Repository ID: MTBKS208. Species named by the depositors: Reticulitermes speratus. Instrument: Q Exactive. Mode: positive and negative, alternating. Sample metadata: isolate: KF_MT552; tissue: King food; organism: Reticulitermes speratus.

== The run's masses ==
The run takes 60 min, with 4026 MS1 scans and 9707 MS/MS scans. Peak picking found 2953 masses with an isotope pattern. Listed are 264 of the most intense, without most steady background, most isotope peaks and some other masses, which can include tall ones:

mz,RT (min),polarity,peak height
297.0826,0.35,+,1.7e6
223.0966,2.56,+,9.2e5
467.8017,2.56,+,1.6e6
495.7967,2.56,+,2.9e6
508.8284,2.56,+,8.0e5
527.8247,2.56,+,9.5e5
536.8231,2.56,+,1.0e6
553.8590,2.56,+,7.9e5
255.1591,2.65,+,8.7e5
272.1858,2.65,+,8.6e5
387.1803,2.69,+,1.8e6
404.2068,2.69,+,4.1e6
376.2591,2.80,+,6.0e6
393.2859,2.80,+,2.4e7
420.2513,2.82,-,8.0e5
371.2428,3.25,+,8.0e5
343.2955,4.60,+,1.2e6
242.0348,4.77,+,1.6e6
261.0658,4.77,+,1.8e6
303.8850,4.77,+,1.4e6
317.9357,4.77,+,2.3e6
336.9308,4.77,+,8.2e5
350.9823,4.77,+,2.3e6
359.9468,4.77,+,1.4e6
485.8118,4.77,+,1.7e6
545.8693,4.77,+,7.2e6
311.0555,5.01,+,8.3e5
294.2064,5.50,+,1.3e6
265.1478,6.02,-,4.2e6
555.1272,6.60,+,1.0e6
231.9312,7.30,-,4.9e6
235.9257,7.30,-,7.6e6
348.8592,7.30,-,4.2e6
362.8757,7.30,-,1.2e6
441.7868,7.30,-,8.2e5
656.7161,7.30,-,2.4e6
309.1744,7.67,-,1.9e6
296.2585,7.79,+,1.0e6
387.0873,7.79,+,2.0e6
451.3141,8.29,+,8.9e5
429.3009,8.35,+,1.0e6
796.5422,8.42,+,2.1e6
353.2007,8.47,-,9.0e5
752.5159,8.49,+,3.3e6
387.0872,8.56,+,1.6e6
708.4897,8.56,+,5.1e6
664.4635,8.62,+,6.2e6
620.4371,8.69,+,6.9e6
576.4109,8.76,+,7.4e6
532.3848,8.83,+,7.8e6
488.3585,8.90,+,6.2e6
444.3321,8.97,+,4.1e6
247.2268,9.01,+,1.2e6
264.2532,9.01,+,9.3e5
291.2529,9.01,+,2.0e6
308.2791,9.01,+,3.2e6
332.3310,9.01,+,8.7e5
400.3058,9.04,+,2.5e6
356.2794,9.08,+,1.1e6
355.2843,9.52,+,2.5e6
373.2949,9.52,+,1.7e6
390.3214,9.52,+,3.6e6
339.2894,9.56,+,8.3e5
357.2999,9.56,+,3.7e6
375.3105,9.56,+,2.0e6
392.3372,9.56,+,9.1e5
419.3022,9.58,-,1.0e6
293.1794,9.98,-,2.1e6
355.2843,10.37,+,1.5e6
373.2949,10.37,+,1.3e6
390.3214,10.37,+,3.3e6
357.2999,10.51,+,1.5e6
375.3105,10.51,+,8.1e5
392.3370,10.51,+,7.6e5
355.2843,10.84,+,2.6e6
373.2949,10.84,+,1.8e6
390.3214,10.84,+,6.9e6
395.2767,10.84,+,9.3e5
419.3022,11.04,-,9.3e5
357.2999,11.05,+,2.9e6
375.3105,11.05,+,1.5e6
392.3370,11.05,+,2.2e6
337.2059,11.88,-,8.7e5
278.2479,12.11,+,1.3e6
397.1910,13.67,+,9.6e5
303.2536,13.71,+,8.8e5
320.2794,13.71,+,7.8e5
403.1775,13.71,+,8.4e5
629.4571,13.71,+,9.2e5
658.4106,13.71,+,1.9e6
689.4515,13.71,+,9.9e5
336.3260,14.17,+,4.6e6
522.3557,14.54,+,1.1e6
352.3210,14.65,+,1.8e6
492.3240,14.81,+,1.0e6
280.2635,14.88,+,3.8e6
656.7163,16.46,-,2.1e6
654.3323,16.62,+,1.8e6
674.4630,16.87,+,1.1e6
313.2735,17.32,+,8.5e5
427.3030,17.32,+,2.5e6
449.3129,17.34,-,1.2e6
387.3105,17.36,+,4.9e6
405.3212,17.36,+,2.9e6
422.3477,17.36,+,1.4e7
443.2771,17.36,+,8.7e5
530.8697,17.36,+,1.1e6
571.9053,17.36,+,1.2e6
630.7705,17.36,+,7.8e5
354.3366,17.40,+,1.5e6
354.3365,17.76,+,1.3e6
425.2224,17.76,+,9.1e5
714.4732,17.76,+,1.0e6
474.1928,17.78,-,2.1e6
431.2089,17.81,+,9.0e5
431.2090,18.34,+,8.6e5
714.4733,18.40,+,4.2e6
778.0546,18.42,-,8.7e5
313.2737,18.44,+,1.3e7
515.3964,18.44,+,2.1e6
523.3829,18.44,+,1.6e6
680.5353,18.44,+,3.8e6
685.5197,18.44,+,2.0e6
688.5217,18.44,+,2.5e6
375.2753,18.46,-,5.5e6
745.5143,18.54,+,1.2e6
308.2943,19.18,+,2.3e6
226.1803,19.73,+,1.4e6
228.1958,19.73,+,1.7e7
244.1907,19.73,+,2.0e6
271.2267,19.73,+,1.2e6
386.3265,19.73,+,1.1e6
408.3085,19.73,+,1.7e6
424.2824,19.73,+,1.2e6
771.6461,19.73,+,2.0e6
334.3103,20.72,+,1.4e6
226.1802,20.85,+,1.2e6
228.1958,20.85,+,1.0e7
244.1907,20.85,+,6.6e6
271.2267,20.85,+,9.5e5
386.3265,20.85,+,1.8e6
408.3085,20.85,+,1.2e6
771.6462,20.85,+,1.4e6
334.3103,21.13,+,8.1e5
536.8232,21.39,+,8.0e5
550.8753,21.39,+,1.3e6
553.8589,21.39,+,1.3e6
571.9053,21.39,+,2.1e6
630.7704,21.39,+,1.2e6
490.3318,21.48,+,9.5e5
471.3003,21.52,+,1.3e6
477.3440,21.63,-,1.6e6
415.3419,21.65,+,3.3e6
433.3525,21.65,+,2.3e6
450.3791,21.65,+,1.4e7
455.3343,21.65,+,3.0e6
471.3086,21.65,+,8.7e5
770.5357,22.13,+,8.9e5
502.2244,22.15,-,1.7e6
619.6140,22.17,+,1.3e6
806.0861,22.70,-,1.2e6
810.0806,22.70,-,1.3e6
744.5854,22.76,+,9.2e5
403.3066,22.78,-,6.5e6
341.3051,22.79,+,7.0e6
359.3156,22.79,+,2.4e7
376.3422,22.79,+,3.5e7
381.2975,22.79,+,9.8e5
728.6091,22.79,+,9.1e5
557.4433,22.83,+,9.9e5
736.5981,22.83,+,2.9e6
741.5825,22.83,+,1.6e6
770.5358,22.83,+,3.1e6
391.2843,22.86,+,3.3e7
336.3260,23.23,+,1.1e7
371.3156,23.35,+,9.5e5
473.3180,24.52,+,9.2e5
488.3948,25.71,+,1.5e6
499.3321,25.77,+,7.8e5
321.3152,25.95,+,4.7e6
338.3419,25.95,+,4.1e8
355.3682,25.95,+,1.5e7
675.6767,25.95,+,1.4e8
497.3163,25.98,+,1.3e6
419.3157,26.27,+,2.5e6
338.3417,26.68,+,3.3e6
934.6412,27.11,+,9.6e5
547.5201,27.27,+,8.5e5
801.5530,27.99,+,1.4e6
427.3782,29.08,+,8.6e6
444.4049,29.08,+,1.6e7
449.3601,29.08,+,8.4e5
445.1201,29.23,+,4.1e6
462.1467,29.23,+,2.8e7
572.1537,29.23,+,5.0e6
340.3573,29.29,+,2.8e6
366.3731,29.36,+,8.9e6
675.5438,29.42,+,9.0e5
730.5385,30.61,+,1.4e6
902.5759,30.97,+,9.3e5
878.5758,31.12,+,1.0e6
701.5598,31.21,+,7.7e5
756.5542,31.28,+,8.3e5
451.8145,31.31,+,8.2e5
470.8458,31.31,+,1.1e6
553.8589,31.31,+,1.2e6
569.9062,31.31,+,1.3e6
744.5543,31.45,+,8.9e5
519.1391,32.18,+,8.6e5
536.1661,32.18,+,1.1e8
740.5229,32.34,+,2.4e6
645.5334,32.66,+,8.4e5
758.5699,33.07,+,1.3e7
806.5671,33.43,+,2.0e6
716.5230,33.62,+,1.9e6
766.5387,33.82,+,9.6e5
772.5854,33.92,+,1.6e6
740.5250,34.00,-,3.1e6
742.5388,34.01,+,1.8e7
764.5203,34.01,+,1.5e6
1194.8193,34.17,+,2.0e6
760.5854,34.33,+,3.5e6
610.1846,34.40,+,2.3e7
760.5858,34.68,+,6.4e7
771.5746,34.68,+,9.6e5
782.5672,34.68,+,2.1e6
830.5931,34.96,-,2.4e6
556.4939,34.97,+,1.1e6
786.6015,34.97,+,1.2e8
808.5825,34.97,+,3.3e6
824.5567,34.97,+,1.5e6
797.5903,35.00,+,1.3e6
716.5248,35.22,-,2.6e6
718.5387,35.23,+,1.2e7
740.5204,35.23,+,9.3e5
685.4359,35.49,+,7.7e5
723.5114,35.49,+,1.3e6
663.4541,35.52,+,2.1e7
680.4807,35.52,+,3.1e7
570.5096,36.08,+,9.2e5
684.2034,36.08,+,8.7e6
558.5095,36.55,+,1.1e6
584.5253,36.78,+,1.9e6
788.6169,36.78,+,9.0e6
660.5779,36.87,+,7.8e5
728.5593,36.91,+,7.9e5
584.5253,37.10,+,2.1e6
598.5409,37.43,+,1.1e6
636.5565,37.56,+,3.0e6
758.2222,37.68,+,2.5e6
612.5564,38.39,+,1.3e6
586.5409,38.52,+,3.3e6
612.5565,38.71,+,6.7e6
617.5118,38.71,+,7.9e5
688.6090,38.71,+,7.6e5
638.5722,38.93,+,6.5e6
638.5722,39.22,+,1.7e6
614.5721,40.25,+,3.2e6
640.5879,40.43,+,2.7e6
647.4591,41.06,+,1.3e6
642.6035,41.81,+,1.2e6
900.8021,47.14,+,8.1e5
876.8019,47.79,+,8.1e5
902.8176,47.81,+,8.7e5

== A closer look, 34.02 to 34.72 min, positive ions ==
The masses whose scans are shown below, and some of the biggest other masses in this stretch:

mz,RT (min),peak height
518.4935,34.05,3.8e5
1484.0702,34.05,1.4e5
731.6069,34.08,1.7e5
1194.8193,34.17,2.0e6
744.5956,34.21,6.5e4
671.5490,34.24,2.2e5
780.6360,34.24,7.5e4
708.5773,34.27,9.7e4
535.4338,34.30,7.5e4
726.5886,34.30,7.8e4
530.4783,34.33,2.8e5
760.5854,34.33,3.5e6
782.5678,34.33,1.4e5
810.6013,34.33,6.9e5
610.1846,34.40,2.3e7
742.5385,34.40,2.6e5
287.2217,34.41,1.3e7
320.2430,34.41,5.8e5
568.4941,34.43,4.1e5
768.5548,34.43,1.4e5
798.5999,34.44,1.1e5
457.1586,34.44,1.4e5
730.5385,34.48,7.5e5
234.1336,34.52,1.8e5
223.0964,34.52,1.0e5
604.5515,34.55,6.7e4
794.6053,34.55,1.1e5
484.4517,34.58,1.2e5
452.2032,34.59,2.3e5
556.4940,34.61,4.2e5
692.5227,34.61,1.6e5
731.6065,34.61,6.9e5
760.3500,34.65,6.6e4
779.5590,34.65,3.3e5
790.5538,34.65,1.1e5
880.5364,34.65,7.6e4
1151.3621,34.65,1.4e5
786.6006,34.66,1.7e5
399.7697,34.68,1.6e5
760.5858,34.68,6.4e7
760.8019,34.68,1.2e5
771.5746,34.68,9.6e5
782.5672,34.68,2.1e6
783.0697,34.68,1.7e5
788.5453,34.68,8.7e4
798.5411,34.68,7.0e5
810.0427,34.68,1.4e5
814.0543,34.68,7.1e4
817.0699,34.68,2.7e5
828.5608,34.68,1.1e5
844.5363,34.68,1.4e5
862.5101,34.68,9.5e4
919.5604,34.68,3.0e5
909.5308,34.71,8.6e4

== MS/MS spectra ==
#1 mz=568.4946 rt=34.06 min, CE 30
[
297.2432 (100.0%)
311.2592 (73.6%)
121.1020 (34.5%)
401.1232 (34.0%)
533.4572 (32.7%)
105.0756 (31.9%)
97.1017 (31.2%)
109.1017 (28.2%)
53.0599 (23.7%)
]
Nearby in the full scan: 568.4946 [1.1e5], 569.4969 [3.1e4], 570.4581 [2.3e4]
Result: [M+NH4]+ of DG 15:1_16:1, C34H62O5 (rule-based lipid annotation).
Fragment ions: m/z 97.1017 C7H13+ | m/z 109.1017 C8H13+ | m/z 121.1020 C9H13+ | m/z 297.2432 C18H33O3+ | m/z 311.2592 C19H35O3+ | m/z 533.4572 C34H61O4+ (loss of H2O + NH3)

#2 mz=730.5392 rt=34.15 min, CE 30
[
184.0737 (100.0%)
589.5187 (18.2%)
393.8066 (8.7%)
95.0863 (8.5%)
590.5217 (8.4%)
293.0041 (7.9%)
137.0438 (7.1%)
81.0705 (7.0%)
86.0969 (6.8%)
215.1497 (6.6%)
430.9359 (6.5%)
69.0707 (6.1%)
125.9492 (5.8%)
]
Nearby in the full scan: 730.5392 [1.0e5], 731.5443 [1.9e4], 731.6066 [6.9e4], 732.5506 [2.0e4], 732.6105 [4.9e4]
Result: Composition C40H77NO8P+; not identified further.
Fragment ions: m/z 69.0707 C5H9+ | m/z 81.0705 C6H9+ | m/z 86.0969 C5H12N+ | m/z 95.0863 C7H11+ | m/z 137.0438 C4H9O5+ | m/z 184.0737 C5H15NO4P+

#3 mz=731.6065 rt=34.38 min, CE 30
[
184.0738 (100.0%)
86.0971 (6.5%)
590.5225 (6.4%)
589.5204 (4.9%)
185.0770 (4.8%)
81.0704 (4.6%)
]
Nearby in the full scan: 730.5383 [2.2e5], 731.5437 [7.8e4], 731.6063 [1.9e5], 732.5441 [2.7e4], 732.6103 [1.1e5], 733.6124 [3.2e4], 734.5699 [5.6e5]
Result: Level 3: SM 36:1;O2 | C41H83N2O6P | [M+H]+.
Fragment ions: m/z 81.0704 C6H9+ | m/z 86.0971 C5H12N+ | m/z 184.0738 C5H15NO4P+

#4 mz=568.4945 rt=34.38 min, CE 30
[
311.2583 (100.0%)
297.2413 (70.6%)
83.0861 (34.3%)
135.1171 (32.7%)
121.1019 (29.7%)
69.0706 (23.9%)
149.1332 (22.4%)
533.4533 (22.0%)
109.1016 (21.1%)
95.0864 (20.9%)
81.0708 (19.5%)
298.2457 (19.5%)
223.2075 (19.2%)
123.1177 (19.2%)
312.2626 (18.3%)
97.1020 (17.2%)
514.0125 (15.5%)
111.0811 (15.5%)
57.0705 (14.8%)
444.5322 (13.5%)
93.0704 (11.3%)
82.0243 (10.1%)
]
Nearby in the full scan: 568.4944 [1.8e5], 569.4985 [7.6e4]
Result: Best ion formula, uncertain: C34H66NO5+.
Fragment ions: m/z 57.0705 C4H9+ | m/z 69.0706 C5H9+ | m/z 81.0708 C6H9+ | m/z 83.0861 C6H11+ | m/z 93.0704 C7H9+ | m/z 95.0864 C7H11+ | m/z 97.1020 C7H13+ | m/z 109.1016 C8H13+ | m/z 111.0811 C7H11O+ | m/z 121.1019 C9H13+ | m/z 123.1177 C9H15+ | m/z 135.1171 C10H15+ | m/z 149.1332 C11H17+ | m/z 311.2583 C19H35O3+

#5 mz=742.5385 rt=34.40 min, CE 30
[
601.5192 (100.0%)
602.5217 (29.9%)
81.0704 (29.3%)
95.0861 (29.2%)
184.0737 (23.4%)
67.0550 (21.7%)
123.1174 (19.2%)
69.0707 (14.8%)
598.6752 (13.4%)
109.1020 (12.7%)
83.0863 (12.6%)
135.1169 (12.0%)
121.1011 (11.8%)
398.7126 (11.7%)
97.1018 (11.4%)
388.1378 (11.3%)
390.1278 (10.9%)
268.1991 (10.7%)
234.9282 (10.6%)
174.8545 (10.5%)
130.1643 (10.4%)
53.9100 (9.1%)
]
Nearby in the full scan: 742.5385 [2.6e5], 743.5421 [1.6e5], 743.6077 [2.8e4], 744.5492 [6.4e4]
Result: Composition C41H77NO8P+; not identified further.
Fragment ions: m/z 67.0550 C5H7+ | m/z 69.0707 C5H9+ | m/z 81.0704 C6H9+ | m/z 83.0863 C6H11+ | m/z 95.0861 C7H11+ | m/z 97.1018 C7H13+ | m/z 109.1020 C8H13+ | m/z 121.1011 C9H13+ | m/z 123.1174 C9H15+ | m/z 135.1169 C10H15+ | m/z 184.0737 C5H15NO4P+ | m/z 601.5192 C39H69O4+ (loss of C2H8NO4P)

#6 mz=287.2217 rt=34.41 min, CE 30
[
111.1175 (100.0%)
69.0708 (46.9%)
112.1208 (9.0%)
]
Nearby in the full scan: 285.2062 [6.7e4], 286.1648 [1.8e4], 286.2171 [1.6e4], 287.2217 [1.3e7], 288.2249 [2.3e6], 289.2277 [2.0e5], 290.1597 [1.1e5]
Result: Level 2: 2,2,4-Trimethyl-1,3-pentadienol diisobutyrate | C16H30O4 | [M+H]+ | CC(C)C(=O)OCC(C)(C)C(OC(=O)C(C)C)C(C)C.
Fragment ions: m/z 69.0708 C5H9+ | m/z 111.1175 C8H15+ (loss of C8H16O4)

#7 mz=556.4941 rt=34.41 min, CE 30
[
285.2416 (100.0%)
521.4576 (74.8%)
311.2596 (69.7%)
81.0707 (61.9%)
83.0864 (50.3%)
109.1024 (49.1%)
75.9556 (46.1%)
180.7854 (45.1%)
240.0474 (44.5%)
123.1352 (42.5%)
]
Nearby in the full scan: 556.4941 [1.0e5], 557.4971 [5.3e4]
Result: diacylglycerol; DG 14:0_16:1; C33H62O5; [M+NH4]+.
Fragment ions: m/z 81.0707 C6H9+ | m/z 83.0864 C6H11+ | m/z 109.1024 C8H13+ | m/z 311.2596 C19H35O3+ | m/z 521.4576 C33H61O4+ (loss of H2O + NH3)

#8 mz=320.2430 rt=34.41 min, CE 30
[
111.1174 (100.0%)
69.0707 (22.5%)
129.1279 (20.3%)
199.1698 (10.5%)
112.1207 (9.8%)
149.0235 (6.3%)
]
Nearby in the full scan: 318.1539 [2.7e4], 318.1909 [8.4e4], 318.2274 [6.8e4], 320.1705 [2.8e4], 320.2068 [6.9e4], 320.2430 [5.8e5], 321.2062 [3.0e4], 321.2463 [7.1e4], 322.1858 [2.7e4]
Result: Likely formula C16H30O5 ([M+NH4]+, ion C16H34NO5+).
Fragment ions: m/z 69.0707 C5H9+ | m/z 111.1174 C8H15+ | m/z 129.1279 C8H17O+ (loss of C8H17NO4) | m/z 199.1698 C12H23O2+ (loss of C4H11NO3)

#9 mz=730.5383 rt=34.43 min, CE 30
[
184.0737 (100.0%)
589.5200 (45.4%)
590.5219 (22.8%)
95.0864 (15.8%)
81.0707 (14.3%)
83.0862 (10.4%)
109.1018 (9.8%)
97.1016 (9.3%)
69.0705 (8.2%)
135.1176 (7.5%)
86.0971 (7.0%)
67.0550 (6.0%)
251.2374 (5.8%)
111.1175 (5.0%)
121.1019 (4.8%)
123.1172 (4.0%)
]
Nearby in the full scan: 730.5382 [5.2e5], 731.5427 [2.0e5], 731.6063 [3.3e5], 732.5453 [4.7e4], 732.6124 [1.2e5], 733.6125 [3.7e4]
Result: Composition C40H77NO8P+; not identified further. Class: Glycerophospholipids.
Fragment ions: m/z 67.0550 C5H7+ | m/z 69.0705 C5H9+ | m/z 81.0707 C6H9+ | m/z 83.0862 C6H11+ | m/z 86.0971 C5H12N+ | m/z 95.0864 C7H11+ | m/z 97.1016 C7H13+ | m/z 109.1018 C8H13+ | m/z 111.1175 C8H15+ | m/z 121.1019 C9H13+ | m/z 123.1172 C9H15+ | m/z 135.1176 C10H15+ | m/z 184.0737 C5H15NO4P+ | m/z 251.2374 C17H31O+ | m/z 589.5200 C38H69O4+ (loss of C2H8NO4P)

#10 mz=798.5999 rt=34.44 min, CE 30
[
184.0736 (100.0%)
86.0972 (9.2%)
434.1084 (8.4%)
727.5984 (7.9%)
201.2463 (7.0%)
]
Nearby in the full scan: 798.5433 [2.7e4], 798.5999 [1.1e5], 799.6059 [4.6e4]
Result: Best ion formula, uncertain: C45H85NO8P+.
Fragment ions: m/z 86.0972 C5H12N+ | m/z 184.0736 C5H15NO4P+

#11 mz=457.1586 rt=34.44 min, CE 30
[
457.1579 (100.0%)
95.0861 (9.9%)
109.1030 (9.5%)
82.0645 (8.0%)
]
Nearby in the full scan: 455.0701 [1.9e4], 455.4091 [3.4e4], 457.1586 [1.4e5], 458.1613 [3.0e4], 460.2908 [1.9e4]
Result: Likely formula C21H26N2O8 ([M+Na]+, ion C21H26N2NaO8+). This ion alone may not settle the call.
Fragment ions: m/z 82.0645 C5H8N+ | m/z 95.0861 C7H11+ | m/z 457.1579 C21H26N2NaO8+ (precursor)

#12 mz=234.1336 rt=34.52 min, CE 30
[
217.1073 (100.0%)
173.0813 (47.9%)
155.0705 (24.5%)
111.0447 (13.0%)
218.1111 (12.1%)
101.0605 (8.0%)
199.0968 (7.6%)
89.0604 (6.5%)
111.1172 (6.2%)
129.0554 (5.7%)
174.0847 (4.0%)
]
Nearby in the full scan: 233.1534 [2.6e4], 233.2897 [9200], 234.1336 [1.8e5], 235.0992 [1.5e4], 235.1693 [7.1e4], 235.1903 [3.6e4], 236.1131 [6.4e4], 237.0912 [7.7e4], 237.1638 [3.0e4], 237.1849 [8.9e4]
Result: Composition C10H20NO5+; not identified further.
Fragment ions: m/z 89.0604 C4H9O2+ (loss of C6H11NO3) | m/z 101.0605 C5H9O2+ (loss of C5H11NO3) | m/z 111.0447 C6H7O2+ | m/z 111.1172 C8H15+ (loss of C2H5NO5) | m/z 129.0554 C6H9O3+ (loss of C4H11NO2) | m/z 155.0705 C8H11O3+ | m/z 173.0813 C8H13O4+ (loss of C2H7NO) | m/z 199.0968 C10H15O4+ (loss of H2O + NH3) | m/z 217.1073 C10H17O5+ (loss of NH3)

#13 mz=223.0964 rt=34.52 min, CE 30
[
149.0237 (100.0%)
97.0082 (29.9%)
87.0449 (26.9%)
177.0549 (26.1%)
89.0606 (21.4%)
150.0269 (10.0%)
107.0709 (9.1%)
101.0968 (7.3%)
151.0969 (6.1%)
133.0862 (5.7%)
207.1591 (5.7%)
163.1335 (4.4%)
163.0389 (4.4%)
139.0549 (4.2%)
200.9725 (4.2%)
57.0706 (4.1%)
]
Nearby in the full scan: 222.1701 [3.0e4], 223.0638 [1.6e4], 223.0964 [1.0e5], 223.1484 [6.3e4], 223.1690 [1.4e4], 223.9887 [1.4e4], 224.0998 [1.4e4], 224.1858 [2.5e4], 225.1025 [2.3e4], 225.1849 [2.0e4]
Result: Composition C12H15O4+; not identified further.
Fragment ions: m/z 57.0706 C4H9+ (loss of C8H6O4) | m/z 87.0449 C4H7O2+ (loss of C8H8O2) | m/z 89.0606 C4H9O2+ (loss of C8H6O2) | m/z 107.0709 C4H11O3+ (loss of C8H4O) | m/z 139.0549 C11H7+ | m/z 149.0237 C8H5O3+ (loss of C4H10O) | m/z 163.0389 C9H7O3+ (loss of C3H8O) | m/z 177.0549 C10H9O3+ (loss of C2H6O)
Possible structures for C12H14O4 [M+H]+ (probability): Diethyl phthalate, CCOC(=O)c1ccccc1C(=O)OCC 0.29 | none of these 0.71

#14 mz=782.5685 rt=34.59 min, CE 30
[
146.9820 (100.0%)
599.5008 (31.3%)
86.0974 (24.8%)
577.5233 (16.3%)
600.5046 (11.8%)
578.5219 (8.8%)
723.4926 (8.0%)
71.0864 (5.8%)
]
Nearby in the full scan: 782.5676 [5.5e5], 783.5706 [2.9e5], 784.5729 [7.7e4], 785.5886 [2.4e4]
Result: Lipid PC 34:1 (C42H82NO8P, [M+Na]+); chains and positions are not fixed.
Fragment ions: m/z 71.0864 C5H11+ | m/z 86.0974 C5H12N+ | m/z 146.9820 C2H5NaO4P+ | m/z 577.5233 C40H67NO+•

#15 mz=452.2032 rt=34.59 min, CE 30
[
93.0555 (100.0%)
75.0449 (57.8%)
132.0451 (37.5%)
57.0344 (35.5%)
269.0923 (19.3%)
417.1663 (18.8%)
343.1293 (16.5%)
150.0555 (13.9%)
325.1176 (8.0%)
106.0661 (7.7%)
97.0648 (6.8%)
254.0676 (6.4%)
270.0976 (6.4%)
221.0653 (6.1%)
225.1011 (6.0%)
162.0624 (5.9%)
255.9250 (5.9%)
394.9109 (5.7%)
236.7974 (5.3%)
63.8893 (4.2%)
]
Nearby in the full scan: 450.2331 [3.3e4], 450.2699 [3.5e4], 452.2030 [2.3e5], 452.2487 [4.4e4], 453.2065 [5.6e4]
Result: Likely formula C21H26N2O8 ([M+NH4]+, ion C21H30N3O8+).
Fragment ions: m/z 57.0344 C3H5O+ | m/z 75.0449 C3H7O2+ | m/z 93.0555 C3H9O3+ | m/z 97.0648 C6H9O+ | m/z 106.0661 C7H8N+ | m/z 132.0451 C8H6NO+ | m/z 150.0555 C8H8NO2+ | m/z 221.0653 C8H13O7+ | m/z 254.0676 C11H12NO6+ (loss of C10H18N2O2) | m/z 343.1293 C18H19N2O5+ | m/z 417.1663 C21H25N2O7+ (loss of H2O + NH3)
Possible structures for C21H26N2O8 [M+NH4]+ (probability): O=C(Nc1ccc(Cc2ccc(NC(=O)OCC(O)CO)cc2)cc1)OCC(O)CO (in silico) 0.21 | O=C(Nc1ccc(Cc2ccc(NC(=O)OC(CO)CO)cc2)cc1)OC(CO)CO 0.06 | none of these 0.73

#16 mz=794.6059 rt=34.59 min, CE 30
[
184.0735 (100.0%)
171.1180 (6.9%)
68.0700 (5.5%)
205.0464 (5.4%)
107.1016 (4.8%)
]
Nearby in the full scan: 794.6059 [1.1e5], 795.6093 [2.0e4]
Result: Lipid: PC O-38:5 (C46H84NO7P, [M+H]+).
Fragment ions: m/z 171.1180 C13H15+ | m/z 184.0735 C5H15NO4P+

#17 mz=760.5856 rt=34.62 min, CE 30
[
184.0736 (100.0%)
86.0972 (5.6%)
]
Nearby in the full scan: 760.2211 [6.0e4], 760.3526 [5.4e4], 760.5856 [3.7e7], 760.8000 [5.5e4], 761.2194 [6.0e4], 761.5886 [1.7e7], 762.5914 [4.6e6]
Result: Elutes with scan 14, and together they fit one molecule, C42H82NO8P, as [M+Na]+ there and [M+H]+ here. PC 34:1, C42H82NO8P, [M+H]+; phosphatidylcholine by its class-specific fragments.
Fragment ions: m/z 86.0972 C5H12N+ | m/z 184.0736 C5H15NO4P+

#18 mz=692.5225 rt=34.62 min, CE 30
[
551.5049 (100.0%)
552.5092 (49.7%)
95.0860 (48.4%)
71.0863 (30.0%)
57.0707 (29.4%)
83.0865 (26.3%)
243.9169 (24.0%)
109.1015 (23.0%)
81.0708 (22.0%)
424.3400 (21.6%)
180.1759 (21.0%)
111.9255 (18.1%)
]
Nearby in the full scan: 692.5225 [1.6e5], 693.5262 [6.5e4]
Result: PE 32:0, C37H74NO8P, [M+H]+; phosphatidylethanolamine by its class-specific fragments.
Fragment ions: m/z 57.0707 C4H9+ | m/z 71.0863 C5H11+ | m/z 81.0708 C6H9+ | m/z 83.0865 C6H11+ | m/z 95.0860 C7H11+ | m/z 109.1015 C8H13+ | m/z 180.1759 C12H22N+ | m/z 551.5049 C35H67O4+ (loss of C2H8NO4P)

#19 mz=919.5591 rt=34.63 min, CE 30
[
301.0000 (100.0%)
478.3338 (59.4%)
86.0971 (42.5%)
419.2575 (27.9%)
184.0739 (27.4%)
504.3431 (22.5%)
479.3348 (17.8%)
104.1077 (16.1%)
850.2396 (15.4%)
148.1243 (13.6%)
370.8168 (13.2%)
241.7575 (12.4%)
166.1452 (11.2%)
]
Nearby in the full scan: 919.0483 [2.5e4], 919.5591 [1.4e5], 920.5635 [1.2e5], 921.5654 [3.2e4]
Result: No confident formula. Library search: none.

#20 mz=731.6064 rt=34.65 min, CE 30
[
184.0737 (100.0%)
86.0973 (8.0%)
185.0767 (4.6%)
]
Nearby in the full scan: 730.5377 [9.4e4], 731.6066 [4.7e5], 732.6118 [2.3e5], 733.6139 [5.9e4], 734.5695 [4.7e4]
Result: [M+H]+ of SM 36:1;O2, C41H83N2O6P (rule-based lipid annotation). Sum composition; the individual chains are not resolved.
Fragment ions: m/z 86.0973 C5H12N+ | m/z 184.0737 C5H15NO4P+

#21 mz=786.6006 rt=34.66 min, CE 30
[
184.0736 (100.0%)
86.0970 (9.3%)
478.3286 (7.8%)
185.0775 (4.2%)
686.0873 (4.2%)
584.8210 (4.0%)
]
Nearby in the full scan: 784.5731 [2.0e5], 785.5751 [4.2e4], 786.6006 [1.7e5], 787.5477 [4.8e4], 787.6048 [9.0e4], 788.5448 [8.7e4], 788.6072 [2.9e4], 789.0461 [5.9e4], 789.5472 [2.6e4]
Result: Lipid: PC 36:2 (C44H84NO8P, [M+H]+). Sum composition; the individual chains are not resolved.
Fragment ions: m/z 86.0970 C5H12N+ | m/z 184.0736 C5H15NO4P+

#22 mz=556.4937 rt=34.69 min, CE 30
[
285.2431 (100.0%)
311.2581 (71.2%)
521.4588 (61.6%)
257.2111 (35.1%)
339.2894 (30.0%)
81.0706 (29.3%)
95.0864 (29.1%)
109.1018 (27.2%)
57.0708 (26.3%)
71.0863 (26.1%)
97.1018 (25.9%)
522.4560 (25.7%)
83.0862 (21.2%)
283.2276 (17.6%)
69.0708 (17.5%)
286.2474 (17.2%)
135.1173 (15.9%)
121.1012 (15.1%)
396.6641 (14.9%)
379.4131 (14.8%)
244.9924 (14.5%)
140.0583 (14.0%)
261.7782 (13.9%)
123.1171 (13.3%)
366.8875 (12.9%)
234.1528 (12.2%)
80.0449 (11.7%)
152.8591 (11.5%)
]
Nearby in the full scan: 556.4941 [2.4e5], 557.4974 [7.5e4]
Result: Lipid: DG 30:1 (C33H62O5, [M+NH4]+).
Fragment ions: m/z 57.0708 C4H9+ | m/z 69.0708 C5H9+ | m/z 71.0863 C5H11+ | m/z 81.0706 C6H9+ | m/z 83.0862 C6H11+ | m/z 95.0864 C7H11+ | m/z 97.1018 C7H13+ | m/z 109.1018 C8H13+ | m/z 121.1012 C9H13+ | m/z 123.1171 C9H15+ | m/z 135.1173 C10H15+ | m/z 257.2111 C15H29O3+ | m/z 283.2276 C17H31O3+ | m/z 285.2431 C17H33O3+ | m/z 311.2581 C19H35O3+ | m/z 339.2894 C21H39O3+ | m/z 521.4588 C33H61O4+ (loss of H2O + NH3)

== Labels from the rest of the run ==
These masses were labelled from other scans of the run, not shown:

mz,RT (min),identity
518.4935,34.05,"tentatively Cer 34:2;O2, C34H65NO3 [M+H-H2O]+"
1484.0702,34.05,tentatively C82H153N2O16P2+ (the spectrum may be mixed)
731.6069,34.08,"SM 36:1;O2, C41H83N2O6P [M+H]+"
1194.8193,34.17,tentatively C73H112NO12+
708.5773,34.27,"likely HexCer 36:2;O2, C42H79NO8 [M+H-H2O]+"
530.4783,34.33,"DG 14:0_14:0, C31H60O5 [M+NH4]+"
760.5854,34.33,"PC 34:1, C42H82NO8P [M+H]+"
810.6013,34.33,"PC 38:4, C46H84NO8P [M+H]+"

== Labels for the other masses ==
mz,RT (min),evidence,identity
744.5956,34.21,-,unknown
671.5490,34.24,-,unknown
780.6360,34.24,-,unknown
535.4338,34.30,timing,probably [M+Na]+ of the molecule that gives 530.4783 (DG 14:0_14:0)
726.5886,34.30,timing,probably [M+H]+ of the molecule that gives 708.5773 (likely HexCer 36:2;O2)
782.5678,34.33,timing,probably [M+Na]+ of the molecule that gives 760.5854 (PC 34:1)
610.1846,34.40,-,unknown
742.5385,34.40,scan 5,C41H77NO8P+
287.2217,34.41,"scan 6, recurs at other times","putatively 2,2,4-Trimethyl-1,3-pentadienol diisobutyrate, C16H30O4 [M+H]+, usually a lab contaminant (perhaps background, or a peak's tail)"
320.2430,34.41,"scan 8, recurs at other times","probably C16H30O5 [M+NH4]+ (perhaps background, or a peak's tail)"
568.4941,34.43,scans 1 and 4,"DG 15:1_16:1, C34H62O5 [M+NH4]+"
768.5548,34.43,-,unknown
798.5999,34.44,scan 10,tentatively C45H85NO8P+
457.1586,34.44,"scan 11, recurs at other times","probably C21H26N2O8 [M+Na]+ (perhaps background, or a peak's tail)"
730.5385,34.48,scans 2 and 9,C40H77NO8P+
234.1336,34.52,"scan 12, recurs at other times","C10H20NO5+ (perhaps background, or a peak's tail)"
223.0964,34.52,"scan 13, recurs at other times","C12H15O4+ (perhaps background, or a peak's tail)"
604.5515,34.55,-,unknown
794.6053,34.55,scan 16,"PC O-38:5, C46H84NO7P [M+H]+"
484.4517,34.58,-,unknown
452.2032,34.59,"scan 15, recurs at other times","probably C21H26N2O8 [M+NH4]+ (perhaps background, or a peak's tail)"
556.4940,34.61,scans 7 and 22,"DG 14:0_16:1, C33H62O5 [M+NH4]+"
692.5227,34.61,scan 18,"PE 32:0, C37H74NO8P [M+H]+"
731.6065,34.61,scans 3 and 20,"SM 36:1;O2, C41H83N2O6P [M+H]+"
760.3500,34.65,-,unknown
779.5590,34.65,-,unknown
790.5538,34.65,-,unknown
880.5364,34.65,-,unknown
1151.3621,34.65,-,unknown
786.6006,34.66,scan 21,"PC 36:2, C44H84NO8P [M+H]+"
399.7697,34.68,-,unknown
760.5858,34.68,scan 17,"PC 34:1, C42H82NO8P [M+H]+"
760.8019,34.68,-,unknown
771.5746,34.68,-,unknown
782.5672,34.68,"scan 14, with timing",probably [M+Na]+ of the molecule that gives 760.5858 (PC 34:1)
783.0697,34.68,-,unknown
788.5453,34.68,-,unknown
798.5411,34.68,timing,probably [M+K]+ of the molecule that gives 760.5858 (PC 34:1)
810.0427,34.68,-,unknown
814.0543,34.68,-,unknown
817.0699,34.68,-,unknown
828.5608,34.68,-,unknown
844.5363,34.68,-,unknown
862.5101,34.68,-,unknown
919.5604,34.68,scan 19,unknown
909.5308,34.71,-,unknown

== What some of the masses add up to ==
- At 34.27 min, 2 masses probably come from one molecule, likely HexCer 36:2;O2 (C42H79NO8): 708.5773 [M+H-H2O]+ and 726.5886 [M+H]+.
- At 34.33 min, 2 masses probably come from one molecule, PC 34:1 (C42H82NO8P): 760.5854 [M+H]+ and 782.5678 [M+Na]+.
- At 34.33 min, 2 masses probably come from one molecule, DG 14:0_14:0 (C31H60O5): 530.4783 [M+NH4]+ and 535.4338 [M+Na]+.
- At 34.68 min, 3 masses probably come from one molecule, PC 34:1 (C42H82NO8P): 760.5858 [M+H]+, 782.5672 [M+Na]+ and 798.5411 [M+K]+.